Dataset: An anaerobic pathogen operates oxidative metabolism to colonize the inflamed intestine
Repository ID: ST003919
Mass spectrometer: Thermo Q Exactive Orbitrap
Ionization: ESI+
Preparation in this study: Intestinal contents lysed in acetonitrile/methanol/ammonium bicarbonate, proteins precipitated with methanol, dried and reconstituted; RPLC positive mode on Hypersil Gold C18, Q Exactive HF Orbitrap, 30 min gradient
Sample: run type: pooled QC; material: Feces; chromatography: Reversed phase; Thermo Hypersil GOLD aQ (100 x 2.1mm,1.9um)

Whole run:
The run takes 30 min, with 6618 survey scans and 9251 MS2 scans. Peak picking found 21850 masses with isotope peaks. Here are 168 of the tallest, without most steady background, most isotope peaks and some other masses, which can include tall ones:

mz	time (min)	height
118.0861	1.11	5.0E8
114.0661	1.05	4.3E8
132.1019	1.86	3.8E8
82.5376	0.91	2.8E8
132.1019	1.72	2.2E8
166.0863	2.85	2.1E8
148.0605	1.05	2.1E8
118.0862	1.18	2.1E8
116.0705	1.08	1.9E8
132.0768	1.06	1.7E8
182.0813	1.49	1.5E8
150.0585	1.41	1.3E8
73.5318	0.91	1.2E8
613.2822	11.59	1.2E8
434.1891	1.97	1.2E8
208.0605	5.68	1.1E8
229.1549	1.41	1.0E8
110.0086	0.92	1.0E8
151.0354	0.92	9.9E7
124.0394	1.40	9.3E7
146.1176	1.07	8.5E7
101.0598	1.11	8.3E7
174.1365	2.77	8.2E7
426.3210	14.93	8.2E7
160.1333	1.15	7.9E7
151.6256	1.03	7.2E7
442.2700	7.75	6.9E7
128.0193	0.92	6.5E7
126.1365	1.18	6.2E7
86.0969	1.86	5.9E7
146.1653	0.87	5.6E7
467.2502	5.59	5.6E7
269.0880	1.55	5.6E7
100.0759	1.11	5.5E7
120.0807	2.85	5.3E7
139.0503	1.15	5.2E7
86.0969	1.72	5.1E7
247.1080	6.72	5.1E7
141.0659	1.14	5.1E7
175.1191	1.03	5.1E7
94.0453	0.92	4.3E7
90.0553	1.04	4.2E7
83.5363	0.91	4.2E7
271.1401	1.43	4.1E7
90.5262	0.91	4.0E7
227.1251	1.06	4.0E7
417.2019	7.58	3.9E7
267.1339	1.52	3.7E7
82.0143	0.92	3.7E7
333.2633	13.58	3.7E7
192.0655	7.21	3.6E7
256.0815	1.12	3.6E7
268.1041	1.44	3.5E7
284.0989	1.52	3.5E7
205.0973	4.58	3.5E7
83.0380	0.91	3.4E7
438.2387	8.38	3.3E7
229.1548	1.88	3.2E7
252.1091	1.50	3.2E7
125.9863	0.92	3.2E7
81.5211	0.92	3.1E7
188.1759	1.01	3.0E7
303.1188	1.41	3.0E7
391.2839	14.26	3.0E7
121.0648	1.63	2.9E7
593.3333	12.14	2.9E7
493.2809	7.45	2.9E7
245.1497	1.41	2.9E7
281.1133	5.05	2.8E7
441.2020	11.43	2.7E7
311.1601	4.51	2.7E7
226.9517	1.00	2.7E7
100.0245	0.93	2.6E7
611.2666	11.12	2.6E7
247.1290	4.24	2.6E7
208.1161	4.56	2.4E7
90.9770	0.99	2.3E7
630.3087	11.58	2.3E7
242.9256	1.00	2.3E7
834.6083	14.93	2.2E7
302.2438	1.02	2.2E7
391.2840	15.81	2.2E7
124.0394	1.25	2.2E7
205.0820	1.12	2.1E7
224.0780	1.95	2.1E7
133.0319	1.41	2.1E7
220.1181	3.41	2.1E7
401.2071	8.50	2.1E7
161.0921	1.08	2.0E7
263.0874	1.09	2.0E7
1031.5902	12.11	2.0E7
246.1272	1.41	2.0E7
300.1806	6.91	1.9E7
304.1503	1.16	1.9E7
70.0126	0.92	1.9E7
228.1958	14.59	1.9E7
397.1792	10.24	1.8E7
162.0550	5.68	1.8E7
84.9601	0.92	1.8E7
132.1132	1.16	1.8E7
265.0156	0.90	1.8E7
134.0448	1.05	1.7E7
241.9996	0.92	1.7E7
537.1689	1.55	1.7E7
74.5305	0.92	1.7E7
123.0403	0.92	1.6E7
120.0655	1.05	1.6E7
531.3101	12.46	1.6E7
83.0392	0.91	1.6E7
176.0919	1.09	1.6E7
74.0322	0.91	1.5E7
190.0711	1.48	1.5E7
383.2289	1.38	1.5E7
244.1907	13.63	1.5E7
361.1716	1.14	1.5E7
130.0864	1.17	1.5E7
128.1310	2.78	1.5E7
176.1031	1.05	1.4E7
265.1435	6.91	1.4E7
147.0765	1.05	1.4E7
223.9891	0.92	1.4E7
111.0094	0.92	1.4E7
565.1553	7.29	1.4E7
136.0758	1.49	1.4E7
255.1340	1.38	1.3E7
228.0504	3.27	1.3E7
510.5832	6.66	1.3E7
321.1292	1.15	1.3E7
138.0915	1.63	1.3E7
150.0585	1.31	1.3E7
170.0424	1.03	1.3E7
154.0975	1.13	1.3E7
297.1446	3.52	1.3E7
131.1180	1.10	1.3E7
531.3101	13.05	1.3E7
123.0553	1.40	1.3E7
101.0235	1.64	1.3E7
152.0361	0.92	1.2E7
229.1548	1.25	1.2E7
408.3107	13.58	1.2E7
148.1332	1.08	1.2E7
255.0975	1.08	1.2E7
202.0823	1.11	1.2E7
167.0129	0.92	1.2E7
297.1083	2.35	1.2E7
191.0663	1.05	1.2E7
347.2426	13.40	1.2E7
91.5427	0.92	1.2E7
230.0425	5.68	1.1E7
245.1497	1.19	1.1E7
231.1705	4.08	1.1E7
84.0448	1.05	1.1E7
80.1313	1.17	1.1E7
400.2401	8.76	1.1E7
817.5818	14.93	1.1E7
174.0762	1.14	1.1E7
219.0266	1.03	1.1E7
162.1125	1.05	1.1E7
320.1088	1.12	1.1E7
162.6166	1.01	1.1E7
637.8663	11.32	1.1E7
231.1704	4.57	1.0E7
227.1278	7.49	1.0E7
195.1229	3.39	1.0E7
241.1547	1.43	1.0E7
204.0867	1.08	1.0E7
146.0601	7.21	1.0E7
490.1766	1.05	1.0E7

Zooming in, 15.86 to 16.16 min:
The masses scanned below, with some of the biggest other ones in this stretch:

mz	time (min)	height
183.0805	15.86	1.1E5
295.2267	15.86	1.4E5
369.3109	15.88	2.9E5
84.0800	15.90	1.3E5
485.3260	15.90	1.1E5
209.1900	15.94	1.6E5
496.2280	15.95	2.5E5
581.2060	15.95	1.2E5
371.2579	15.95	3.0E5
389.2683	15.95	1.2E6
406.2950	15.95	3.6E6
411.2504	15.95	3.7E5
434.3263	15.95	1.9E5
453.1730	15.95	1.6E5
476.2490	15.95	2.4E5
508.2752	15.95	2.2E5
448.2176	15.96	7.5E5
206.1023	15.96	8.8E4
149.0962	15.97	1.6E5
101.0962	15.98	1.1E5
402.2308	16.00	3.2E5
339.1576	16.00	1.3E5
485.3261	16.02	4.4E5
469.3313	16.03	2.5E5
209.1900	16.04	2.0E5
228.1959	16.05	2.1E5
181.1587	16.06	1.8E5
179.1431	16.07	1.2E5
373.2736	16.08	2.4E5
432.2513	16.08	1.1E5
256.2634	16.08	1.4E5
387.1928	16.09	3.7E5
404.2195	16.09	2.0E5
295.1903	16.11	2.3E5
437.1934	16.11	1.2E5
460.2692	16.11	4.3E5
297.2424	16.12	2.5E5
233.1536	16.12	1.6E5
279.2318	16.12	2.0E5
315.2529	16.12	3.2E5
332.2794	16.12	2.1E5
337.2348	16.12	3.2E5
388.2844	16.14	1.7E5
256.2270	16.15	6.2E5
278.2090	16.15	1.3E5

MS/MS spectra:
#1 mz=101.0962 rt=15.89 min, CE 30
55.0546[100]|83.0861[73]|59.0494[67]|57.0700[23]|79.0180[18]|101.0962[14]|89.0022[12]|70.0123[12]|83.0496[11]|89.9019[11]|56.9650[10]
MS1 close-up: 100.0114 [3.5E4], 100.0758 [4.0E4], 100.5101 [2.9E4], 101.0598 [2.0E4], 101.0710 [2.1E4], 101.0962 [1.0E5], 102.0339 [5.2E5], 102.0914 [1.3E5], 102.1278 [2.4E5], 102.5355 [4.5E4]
Likely formula C6H12O ([M+H]+, ion C6H13O+). Confidence 0.89.
Candidates for C6H12O [M+H]+, with the chance of each: Methyl isobutyl ketone, CC(=O)CC(C)C: 0.34 | 3-Hexen-1-ol, CCC=CCCO: 0.03 | Ethyl isopropyl ketone, CCC(=O)C(C)C: 0.03 | none of these: 0.60
Peak assignments: 101.0962: C6H13O+ (precursor) | 83.0861: C6H11+ loss of H2O | 59.0494: C3H7O+ loss of C3H6 | 57.0700: C4H9+ loss of C2H4O | 55.0546: C4H7+ loss of C2H6O

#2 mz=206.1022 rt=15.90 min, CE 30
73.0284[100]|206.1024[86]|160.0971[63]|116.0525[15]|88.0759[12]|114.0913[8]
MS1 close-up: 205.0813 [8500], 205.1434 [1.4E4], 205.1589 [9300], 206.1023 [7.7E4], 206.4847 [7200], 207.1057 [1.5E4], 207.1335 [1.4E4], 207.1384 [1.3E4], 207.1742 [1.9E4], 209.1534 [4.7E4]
Likely formula C8H15NO5 ([M+H]+, ion C8H16NO5+). Confidence 0.89.
Candidates for C8H15NO5 [M+H]+, with the chance of each: O=COCCN(CCO)CCOC=O (in silico): 0.12 | none of these: 0.88
Peak assignments: 206.1024: C8H16NO5+ (precursor) | 160.0971: C7H14NO3+ loss of CH2O2 | 114.0913: C6H12NO+ loss of C2H4O4 | 88.0759: C4H10NO+ loss of C4H6O4 | 73.0284: C3H5O2+ loss of C5H11NO3

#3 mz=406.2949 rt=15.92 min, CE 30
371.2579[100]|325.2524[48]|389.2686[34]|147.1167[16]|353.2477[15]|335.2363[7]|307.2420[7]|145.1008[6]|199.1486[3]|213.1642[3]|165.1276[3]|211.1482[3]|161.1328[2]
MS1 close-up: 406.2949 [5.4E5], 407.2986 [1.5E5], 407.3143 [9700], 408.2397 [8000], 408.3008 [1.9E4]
[M+NH4]+ of C24H36O4, probably 3,12-Diketocholanic acid, CC(CCC(=O)O)C1CCC2C3CCC4CC(=O)CCC4(C)C3CC(=O)C12C. Confidence 0.72.
Candidates for C24H36O4 [M+NH4]+, with the chance of each: 3,12-Diketocholanic acid, CC(CCC(=O)O)C1CCC2C3CCC4CC(=O)CCC4(C)C3CC(=O)C12C: 0.72 | 3,7-Diketocholanic acid, CC(CCC(=O)O)C1CCC2C3C(=O)CC4CC(=O)CCC4(C)C3CCC12C: 0.05 | none of these: 0.23
Peak assignments: 389.2686: C24H37O4+ loss of NH3 | 371.2579: C24H35O3+ loss of H2O + NH3 | 353.2477: C24H33O2+ loss of 2 H2O + NH3 | 335.2363: C24H31O+ | 325.2524: C23H33O+ | 307.2420: C23H31+ | 147.1167: C11H15+ | 145.1008: C11H13+

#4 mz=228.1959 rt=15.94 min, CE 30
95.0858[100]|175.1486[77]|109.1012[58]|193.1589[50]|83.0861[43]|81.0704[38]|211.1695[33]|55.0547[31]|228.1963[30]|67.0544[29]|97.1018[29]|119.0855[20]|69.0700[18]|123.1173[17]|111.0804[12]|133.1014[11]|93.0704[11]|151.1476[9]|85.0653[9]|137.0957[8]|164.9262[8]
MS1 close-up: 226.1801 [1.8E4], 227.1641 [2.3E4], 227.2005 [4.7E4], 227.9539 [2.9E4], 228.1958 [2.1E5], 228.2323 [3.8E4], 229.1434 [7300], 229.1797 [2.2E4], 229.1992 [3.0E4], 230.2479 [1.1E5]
Ion formula C13H26NO2+; adduct and structure open. Confidence 1.00.
Peak assignments: 228.1963: C13H26NO2+ (precursor) | 211.1695: C13H23O2+ loss of NH3 | 193.1589: C13H21O+ loss of H2O + NH3 | 175.1486: C13H19+ loss of 2 H2O + NH3 | 151.1476: C11H19+ loss of C2H7NO2 | 133.1014: C10H13+ | 123.1173: C9H15+ loss of C4H11NO2 | 119.0855: C9H11+ | 111.0804: C7H11O+ loss of C6H15NO | 109.1012: C8H13+ loss of C5H13NO2 | 97.1018: C7H13+ loss of C6H13NO2 | 95.0858: C7H11+ loss of C6H15NO2 | 93.0704: C7H9+ | 85.0653: C5H9O+ loss of C8H17NO | 83.0861: C6H11+ loss of C7H15NO2 | 81.0704: C6H9+ loss of C7H17NO2 | 69.0700: C5H9+ loss of C8H17NO2 | 67.0544: C5H7+ loss of C8H19NO2 | 55.0547: C4H7+ loss of C9H19NO2

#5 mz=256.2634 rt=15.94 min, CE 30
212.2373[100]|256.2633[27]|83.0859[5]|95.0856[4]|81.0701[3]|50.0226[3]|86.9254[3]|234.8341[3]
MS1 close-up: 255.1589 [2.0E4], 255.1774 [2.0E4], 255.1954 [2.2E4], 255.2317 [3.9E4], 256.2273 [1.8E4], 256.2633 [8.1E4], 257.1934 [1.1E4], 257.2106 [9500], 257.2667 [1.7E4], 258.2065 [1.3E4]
Ion formula C16H34NO+; adduct and structure open. Confidence 0.99.
Peak assignments: 256.2633: C16H34NO+ (precursor) | 212.2373: C14H30N+ loss of C2H4O | 95.0856: C7H11+ | 83.0859: C6H11+ loss of C10H23NO

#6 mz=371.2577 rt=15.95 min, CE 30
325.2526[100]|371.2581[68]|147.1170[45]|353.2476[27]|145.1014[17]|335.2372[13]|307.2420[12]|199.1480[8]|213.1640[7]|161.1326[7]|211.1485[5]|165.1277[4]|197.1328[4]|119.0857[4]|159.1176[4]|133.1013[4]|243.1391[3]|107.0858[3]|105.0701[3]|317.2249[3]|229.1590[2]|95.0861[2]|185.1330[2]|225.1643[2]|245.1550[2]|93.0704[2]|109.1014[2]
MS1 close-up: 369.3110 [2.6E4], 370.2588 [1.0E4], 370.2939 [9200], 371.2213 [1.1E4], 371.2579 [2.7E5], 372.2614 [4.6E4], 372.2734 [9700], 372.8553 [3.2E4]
Appears at about the same time as scan 3, and the two masses fit one molecule, C24H36O4, as [M+NH4]+ there and [M+H-H2O]+ here. So this ion is probably C24H35O3+.
Peak assignments: 371.2581: C24H35O3+ (precursor) | 353.2476: C24H33O2+ loss of H2O | 335.2372: C24H31O+ loss of 2 H2O | 325.2526: C23H33O+ loss of CH2O2 | 307.2420: C23H31+ loss of CH2O2 + H2O | 213.1640: C16H21+ loss of C8H14O3 | 211.1485: C16H19+ loss of C8H16O3 | 199.1480: C15H19+ loss of C9H16O3 | 197.1328: C15H17+ loss of C9H18O3 | 165.1277: C11H17O+ | 161.1326: C12H17+ | 159.1176: C12H15+ | 147.1170: C11H15+ | 145.1014: C11H13+ | 119.0857: C9H11+

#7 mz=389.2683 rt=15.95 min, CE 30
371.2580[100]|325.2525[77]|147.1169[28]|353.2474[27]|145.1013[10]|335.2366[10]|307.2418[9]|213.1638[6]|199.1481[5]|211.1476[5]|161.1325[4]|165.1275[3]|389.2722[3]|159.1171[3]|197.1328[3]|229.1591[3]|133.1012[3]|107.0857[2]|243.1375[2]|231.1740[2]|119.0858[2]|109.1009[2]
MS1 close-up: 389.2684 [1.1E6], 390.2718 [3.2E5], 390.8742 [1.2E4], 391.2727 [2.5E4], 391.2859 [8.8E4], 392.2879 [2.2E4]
Comes out with scan 3, and the two masses fit one molecule, C24H36O4, as [M+NH4]+ there and [M+H]+ here. That would make the ion C24H37O4+.
Peak assignments: 389.2722: C24H37O4+ (precursor) | 371.2580: C24H35O3+ loss of H2O | 353.2474: C24H33O2+ loss of 2 H2O | 335.2366: C24H31O+ loss of 3 H2O | 325.2525: C23H33O+ loss of CH2O2 + H2O | 307.2418: C23H31+ | 213.1638: C16H21+ loss of C8H16O4 | 211.1476: C16H19+ loss of C8H18O4 | 199.1481: C15H19+ loss of C9H18O4 | 161.1325: C12H17+ | 147.1169: C11H15+ | 145.1013: C11H13+

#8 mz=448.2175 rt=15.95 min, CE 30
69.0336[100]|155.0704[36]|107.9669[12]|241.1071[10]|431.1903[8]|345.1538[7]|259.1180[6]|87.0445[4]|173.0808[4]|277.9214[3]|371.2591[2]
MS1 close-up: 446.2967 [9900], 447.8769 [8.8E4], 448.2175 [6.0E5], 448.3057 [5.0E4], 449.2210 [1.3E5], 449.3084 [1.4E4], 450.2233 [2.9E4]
Tentatively CC1CC(=O)OC(C)CC(=O)OC(C)CC(=O)OC(C)CC(=O)OC(C)CC(=O)O1 (C20H30O10, [M+NH4]+). Confidence 0.51.
Candidates for C20H30O10 [M+NH4]+, with the chance of each: CC1CC(=O)OC(C)CC(=O)OC(C)CC(=O)OC(C)CC(=O)OC(C)CC(=O)O1: 0.51 | none of these: 0.49
Peak assignments: 431.1903: C20H31O10+ loss of NH3 | 345.1538: C16H25O8+ loss of C4H9NO2 | 259.1180: C12H19O6+ loss of C8H15NO4 | 241.1071: C12H17O5+ | 155.0704: C8H11O3+ | 87.0445: C4H7O2+ | 69.0336: C4H5O+

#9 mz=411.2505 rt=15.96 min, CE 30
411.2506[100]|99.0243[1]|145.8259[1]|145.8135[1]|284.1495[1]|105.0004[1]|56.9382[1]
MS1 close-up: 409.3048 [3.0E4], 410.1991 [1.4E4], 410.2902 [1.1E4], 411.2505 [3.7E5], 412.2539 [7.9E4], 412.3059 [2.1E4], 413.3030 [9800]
Elutes with scan 3, and the two masses fit one molecule, C24H36O4, as [M+NH4]+ there and [M+Na]+ here. The ion is then C24H36NaO4+.

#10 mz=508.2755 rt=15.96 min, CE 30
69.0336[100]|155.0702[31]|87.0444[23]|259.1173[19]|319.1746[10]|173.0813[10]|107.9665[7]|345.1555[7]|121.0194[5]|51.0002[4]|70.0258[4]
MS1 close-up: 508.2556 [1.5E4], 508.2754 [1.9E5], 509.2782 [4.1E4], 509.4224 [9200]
Likely formula C23H38O11 ([M+NH4]+, ion C23H42NO11+). Confidence 0.78. Class: Carboxylic acids and derivatives.
Candidates for C23H38O11 [M+NH4]+, with the chance of each: CC(O)CC(=O)OC(C)CC(=O)OC(C)CC(=O)OC(C)CC(=O)OC(C)CC(=O)OC(C)C (in silico): 0.17 | none of these: 0.83
Peak assignments: 345.1555: C16H25O8+ loss of C7H17NO3 | 319.1746: C15H27O7+ loss of C8H15NO4 | 259.1173: C12H19O6+ | 173.0813: C8H13O4+ | 155.0702: C8H11O3+ | 87.0444: C4H7O2+ | 69.0336: C4H5O+

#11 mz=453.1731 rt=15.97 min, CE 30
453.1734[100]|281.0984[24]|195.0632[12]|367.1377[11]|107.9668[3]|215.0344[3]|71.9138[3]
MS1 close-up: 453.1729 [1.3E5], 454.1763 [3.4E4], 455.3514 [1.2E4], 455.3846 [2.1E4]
Comes out with scan 8, and the two masses fit one molecule, C20H30O10, as [M+NH4]+ there and [M+Na]+ here. That would make the ion C20H30NaO10+.

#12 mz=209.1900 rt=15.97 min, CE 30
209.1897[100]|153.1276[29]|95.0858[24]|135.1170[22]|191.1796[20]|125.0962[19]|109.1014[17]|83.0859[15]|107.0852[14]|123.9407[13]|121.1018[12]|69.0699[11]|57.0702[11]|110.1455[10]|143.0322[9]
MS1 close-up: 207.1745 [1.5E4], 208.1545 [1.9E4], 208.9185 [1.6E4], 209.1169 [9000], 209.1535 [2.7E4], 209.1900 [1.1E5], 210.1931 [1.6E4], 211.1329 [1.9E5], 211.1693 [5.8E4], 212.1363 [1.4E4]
Ion formula C14H25O+; adduct and structure open. Confidence 1.00.
Peak assignments: 209.1897: C14H25O+ (precursor) | 191.1796: C14H23+ loss of H2O | 153.1276: C10H17O+ loss of C4H8 | 135.1170: C10H15+ loss of C4H10O | 125.0962: C8H13O+ loss of C6H12 | 121.1018: C9H13+ loss of C5H12O | 109.1014: C8H13+ loss of C6H12O | 107.0852: C8H11+ loss of C6H14O | 95.0858: C7H11+ loss of C7H14O | 83.0859: C6H11+ loss of C8H14O | 69.0699: C5H9+ loss of C9H16O | 57.0702: C4H9+ loss of C10H16O

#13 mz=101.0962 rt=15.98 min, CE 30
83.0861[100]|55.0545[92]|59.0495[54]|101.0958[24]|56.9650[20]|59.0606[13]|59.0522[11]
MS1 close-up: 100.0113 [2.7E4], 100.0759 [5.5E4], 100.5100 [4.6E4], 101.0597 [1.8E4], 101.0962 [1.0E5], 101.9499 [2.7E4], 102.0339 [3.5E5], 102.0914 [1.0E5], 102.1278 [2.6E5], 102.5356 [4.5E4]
Ion formula C6H13O+; adduct and structure open. Confidence 1.00.
Candidates, with the chance of each: Pinacol, CC(C)(O)C(C)(C)O as [M+H-H2O]+: 0.17 | Ethyl isopropyl ketone, CCC(=O)C(C)C as [M+H]+: 0.04 | none of these: 0.79
Peak assignments: 101.0958: C6H13O+ (precursor) | 83.0861: C6H11+ loss of H2O | 59.0495: C3H7O+ loss of C3H6 | 55.0545: C4H7+ loss of C2H6O

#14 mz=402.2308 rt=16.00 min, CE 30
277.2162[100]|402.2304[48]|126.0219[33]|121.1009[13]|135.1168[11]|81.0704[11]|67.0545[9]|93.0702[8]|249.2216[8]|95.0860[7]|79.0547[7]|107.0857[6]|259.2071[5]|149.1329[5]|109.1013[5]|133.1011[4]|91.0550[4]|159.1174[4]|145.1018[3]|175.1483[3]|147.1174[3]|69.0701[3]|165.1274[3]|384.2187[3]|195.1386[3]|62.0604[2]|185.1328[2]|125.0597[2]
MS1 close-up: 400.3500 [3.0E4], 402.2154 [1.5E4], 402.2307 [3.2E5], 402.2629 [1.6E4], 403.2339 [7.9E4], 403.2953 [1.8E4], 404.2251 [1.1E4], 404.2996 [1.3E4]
A weak lead: FA 18:3;O amide of taurine, C20H35NO5S, [M+H]+. Confidence 0.61.
Peak assignments: 402.2304: C20H36NO5S+ (precursor) | 277.2162: C18H29O2+ loss of C2H7NO3S | 249.2216: C17H29O+ loss of C3H7NO4S | 149.1329: C11H17+ | 135.1168: C10H15+ | 133.1011: C10H13+ | 126.0219: C2H8NO3S+ | 121.1009: C9H13+ | 109.1013: C8H13+ | 107.0857: C8H11+ | 95.0860: C7H11+ | 93.0702: C7H9+ | 81.0704: C6H9+ | 79.0547: C6H7+ | 67.0545: C5H7+

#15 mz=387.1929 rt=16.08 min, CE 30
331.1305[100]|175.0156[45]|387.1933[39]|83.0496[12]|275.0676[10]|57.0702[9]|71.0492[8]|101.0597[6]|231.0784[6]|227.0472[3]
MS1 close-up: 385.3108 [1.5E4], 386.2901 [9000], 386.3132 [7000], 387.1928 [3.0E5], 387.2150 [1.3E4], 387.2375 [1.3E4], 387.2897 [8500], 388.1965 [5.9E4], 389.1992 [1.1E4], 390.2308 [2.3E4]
Best ion formula, uncertain: C21H27N2O5+.

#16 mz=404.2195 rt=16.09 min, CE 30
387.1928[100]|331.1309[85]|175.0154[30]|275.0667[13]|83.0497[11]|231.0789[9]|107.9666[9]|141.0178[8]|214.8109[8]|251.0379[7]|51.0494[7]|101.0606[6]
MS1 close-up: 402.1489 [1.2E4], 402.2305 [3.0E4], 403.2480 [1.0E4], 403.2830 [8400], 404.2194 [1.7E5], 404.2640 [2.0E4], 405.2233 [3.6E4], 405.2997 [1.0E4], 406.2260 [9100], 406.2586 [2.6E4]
Reads as metal adduct ion. Confidence 0.57.

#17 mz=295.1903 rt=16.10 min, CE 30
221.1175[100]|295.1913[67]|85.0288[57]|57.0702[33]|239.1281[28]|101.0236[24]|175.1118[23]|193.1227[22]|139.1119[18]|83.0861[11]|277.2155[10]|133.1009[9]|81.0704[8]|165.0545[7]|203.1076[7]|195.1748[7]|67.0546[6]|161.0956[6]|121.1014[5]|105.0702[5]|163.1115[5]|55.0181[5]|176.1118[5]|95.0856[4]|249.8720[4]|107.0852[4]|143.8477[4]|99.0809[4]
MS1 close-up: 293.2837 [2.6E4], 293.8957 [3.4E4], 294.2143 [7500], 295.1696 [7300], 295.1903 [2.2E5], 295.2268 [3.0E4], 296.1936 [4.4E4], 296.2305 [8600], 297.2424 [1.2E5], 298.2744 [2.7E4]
Likely formula C17H26O4 ([M+H]+, ion C17H27O4+). Confidence 0.86.
Peak assignments: 295.1913: C17H27O4+ (precursor) | 239.1281: C13H19O4+ loss of C4H8 | 221.1175: C13H17O3+ loss of C4H10O | 195.1748: C13H23O+ loss of C4H4O3 | 193.1227: C12H17O2+ loss of C5H10O2 | 175.1118: C12H15O+ loss of C5H12O3 | 165.0545: C9H9O3+ loss of C8H18O | 163.1115: C11H15O+ loss of C6H12O3 | 161.0956: C11H13O+ loss of C6H14O3 | 139.1119: C9H15O+ loss of C8H12O3 | 133.1009: C10H13+ loss of C7H14O4 | 121.1014: C9H13+ loss of C8H14O4 | 105.0702: C8H9+ loss of C9H18O4 | 101.0236: C4H5O3+ loss of C13H22O | 95.0856: C7H11+ | 85.0288: C4H5O2+ | 83.0861: C6H11+ | 81.0704: C6H9+ | 67.0546: C5H7+ | 57.0702: C4H9+ | 55.0181: C3H3O+

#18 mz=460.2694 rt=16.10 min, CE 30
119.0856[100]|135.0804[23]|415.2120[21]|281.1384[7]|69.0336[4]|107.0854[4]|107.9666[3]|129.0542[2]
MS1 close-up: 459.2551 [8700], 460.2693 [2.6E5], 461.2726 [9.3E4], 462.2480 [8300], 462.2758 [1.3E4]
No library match. Ranked ion formulas (unconfirmed): C26H38NO6+, score 0.90. Under C26H38NO6+: assigned ions: 415.2120 C24H31O6+, 281.1384 C15H21O5+, 135.0804 C9H11O+, 119.0856 C9H11+, 69.0336 C4H5O+. Precursor loses C2H7N to 415.2120.

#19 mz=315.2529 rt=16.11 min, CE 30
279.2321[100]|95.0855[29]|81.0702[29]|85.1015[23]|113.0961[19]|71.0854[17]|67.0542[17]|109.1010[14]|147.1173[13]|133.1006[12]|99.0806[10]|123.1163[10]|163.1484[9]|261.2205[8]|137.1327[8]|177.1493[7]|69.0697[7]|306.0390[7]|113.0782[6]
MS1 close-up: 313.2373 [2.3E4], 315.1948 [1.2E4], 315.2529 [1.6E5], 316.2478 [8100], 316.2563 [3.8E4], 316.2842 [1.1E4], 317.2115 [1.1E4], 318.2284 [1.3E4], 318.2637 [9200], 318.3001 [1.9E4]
Likely formula C18H34O4 ([M+H]+, ion C18H35O4+). Confidence 0.89.
Peak assignments: 279.2321: C18H31O2+ loss of 2 H2O | 261.2205: C18H29O+ loss of 3 H2O | 177.1493: C9H21O3+ loss of C9H14O | 163.1484: C12H19+ | 147.1173: C11H15+ | 137.1327: C10H17+ loss of C8H18O4 | 133.1006: C10H13+ | 123.1163: C9H15+ loss of C9H20O4 | 113.0961: C7H13O+ | 109.1010: C8H13+ | 99.0806: C6H11O+ | 95.0855: C7H11+ | 85.1015: C6H13+ | 81.0702: C6H9+ | 71.0854: C5H11+ | 69.0697: C5H9+ | 67.0542: C5H7+

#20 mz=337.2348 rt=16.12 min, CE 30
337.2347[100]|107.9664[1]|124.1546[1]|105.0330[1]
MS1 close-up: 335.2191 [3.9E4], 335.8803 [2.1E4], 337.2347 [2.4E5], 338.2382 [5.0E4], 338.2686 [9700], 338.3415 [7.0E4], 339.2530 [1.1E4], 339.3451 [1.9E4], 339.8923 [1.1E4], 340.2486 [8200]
Elutes with scan 19, and together they fit one molecule, C18H34O4, as [M+H]+ there and [M+Na]+ here. The ion is then C18H34NaO4+.

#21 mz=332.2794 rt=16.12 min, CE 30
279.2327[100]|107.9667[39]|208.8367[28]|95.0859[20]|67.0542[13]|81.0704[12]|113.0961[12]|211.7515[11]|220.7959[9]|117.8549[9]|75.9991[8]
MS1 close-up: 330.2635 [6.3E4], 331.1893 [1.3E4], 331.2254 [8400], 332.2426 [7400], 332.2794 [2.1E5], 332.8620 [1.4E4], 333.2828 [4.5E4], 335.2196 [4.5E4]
Appears at about the same time as scan 19, and together they fit one molecule, C18H34O4, as [M+H]+ there and [M+NH4]+ here. So this ion is probably C18H38NO4+.
Candidates for C18H34O4 [M+NH4]+, with the chance of each: 7-hydroxy-6-oxooctadecanoic acid, CCCCCCCCCCCC(O)C(=O)CCCCC(=O)O: 0.14 | none of these: 0.86
Peak assignments: 279.2327: C18H31O2+ loss of 2 H2O + NH3 | 113.0961: C7H13O+ | 95.0859: C7H11+ | 81.0704: C6H9+ | 67.0542: C5H7+

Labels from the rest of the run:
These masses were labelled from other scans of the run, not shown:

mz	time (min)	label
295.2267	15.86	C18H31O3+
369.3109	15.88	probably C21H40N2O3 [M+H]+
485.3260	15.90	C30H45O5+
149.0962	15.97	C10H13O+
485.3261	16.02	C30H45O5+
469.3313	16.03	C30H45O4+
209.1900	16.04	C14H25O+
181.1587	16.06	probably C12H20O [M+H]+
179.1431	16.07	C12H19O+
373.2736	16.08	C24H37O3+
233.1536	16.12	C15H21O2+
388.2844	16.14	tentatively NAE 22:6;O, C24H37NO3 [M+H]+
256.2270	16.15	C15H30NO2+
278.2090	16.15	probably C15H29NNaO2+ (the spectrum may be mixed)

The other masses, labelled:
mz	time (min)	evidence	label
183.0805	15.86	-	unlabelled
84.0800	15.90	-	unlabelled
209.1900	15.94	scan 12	C14H25O+
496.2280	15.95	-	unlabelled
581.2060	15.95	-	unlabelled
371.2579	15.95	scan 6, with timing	probably [M+H-H2O]+ of the molecule that gives 406.2950 (likely 3,12-Diketocholanic acid)
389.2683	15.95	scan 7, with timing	probably [M+H]+ of the molecule that gives 406.2950 (likely 3,12-Diketocholanic acid)
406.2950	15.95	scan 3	likely 3,12-Diketocholanic acid, C24H36O4 [M+NH4]+
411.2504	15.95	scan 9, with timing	probably [M+Na]+ of the molecule that gives 406.2950 (likely 3,12-Diketocholanic acid)
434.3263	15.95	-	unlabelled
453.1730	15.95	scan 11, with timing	probably [M+Na]+ of the molecule that gives 448.2176 (C20H30O10), usually a lab contaminant
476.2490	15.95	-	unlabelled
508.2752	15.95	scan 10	probably C23H38O11 [M+NH4]+
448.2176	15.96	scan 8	tentatively CC1CC(=O)OC(C)CC(=O)OC(C)CC(=O)OC(C)CC(=O)OC(C)CC(=O)O1, C20H30O10 [M+NH4]+, usually a lab contaminant
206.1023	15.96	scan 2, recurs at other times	probably C8H15NO5 [M+H]+ (perhaps background, or a peak's tail)
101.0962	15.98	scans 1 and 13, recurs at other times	probably C6H12O [M+H]+ (perhaps background, or a peak's tail)
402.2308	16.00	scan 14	tentatively FA 18:3;O amide of taurine, C20H35NO5S [M+H]+
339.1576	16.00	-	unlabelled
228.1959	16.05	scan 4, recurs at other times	C13H26NO2+ (perhaps background, or a peak's tail)
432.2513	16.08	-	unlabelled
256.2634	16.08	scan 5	C16H34NO+
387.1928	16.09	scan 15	tentatively C21H27N2O5+
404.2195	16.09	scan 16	probably a metal adduct ion
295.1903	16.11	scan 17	probably C17H26O4 [M+H]+
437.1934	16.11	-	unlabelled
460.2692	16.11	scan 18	unlabelled
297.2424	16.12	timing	probably [M+H-H2O]+ of the molecule that gives 315.2529 (C18H34O4)
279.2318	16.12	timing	probably [M+H-2H2O]+ of the molecule that gives 315.2529 (C18H34O4)
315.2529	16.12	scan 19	probably C18H34O4 [M+H]+
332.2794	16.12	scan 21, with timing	probably [M+NH4]+ of the molecule that gives 315.2529 (C18H34O4)
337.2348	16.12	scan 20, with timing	probably [M+Na]+ of the molecule that gives 315.2529 (C18H34O4)

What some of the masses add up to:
- At 15.95 min, 4 masses probably come from one molecule, likely 3,12-Diketocholanic acid (C24H36O4): 406.2950 [M+NH4]+, 389.2683 [M+H]+, 411.2504 [M+Na]+ and 371.2579 [M+H-H2O]+.
- At 15.96 min, 2 masses probably come from one molecule, tentatively CC1CC(=O)OC(C)CC(=O)OC(C)CC(=O)OC(C)CC(=O)OC(C)CC(=O)O1 (C20H30O10), usually a lab contaminant: 448.2176 [M+NH4]+ and 453.1730 [M+Na]+.
- At 16.12 min, 5 masses probably come from one molecule, C18H34O4: 315.2529 [M+H]+, 337.2348 [M+Na]+, 332.2794 [M+NH4]+, 297.2424 [M+H-H2O]+ and 279.2318 [M+H-2H2O]+.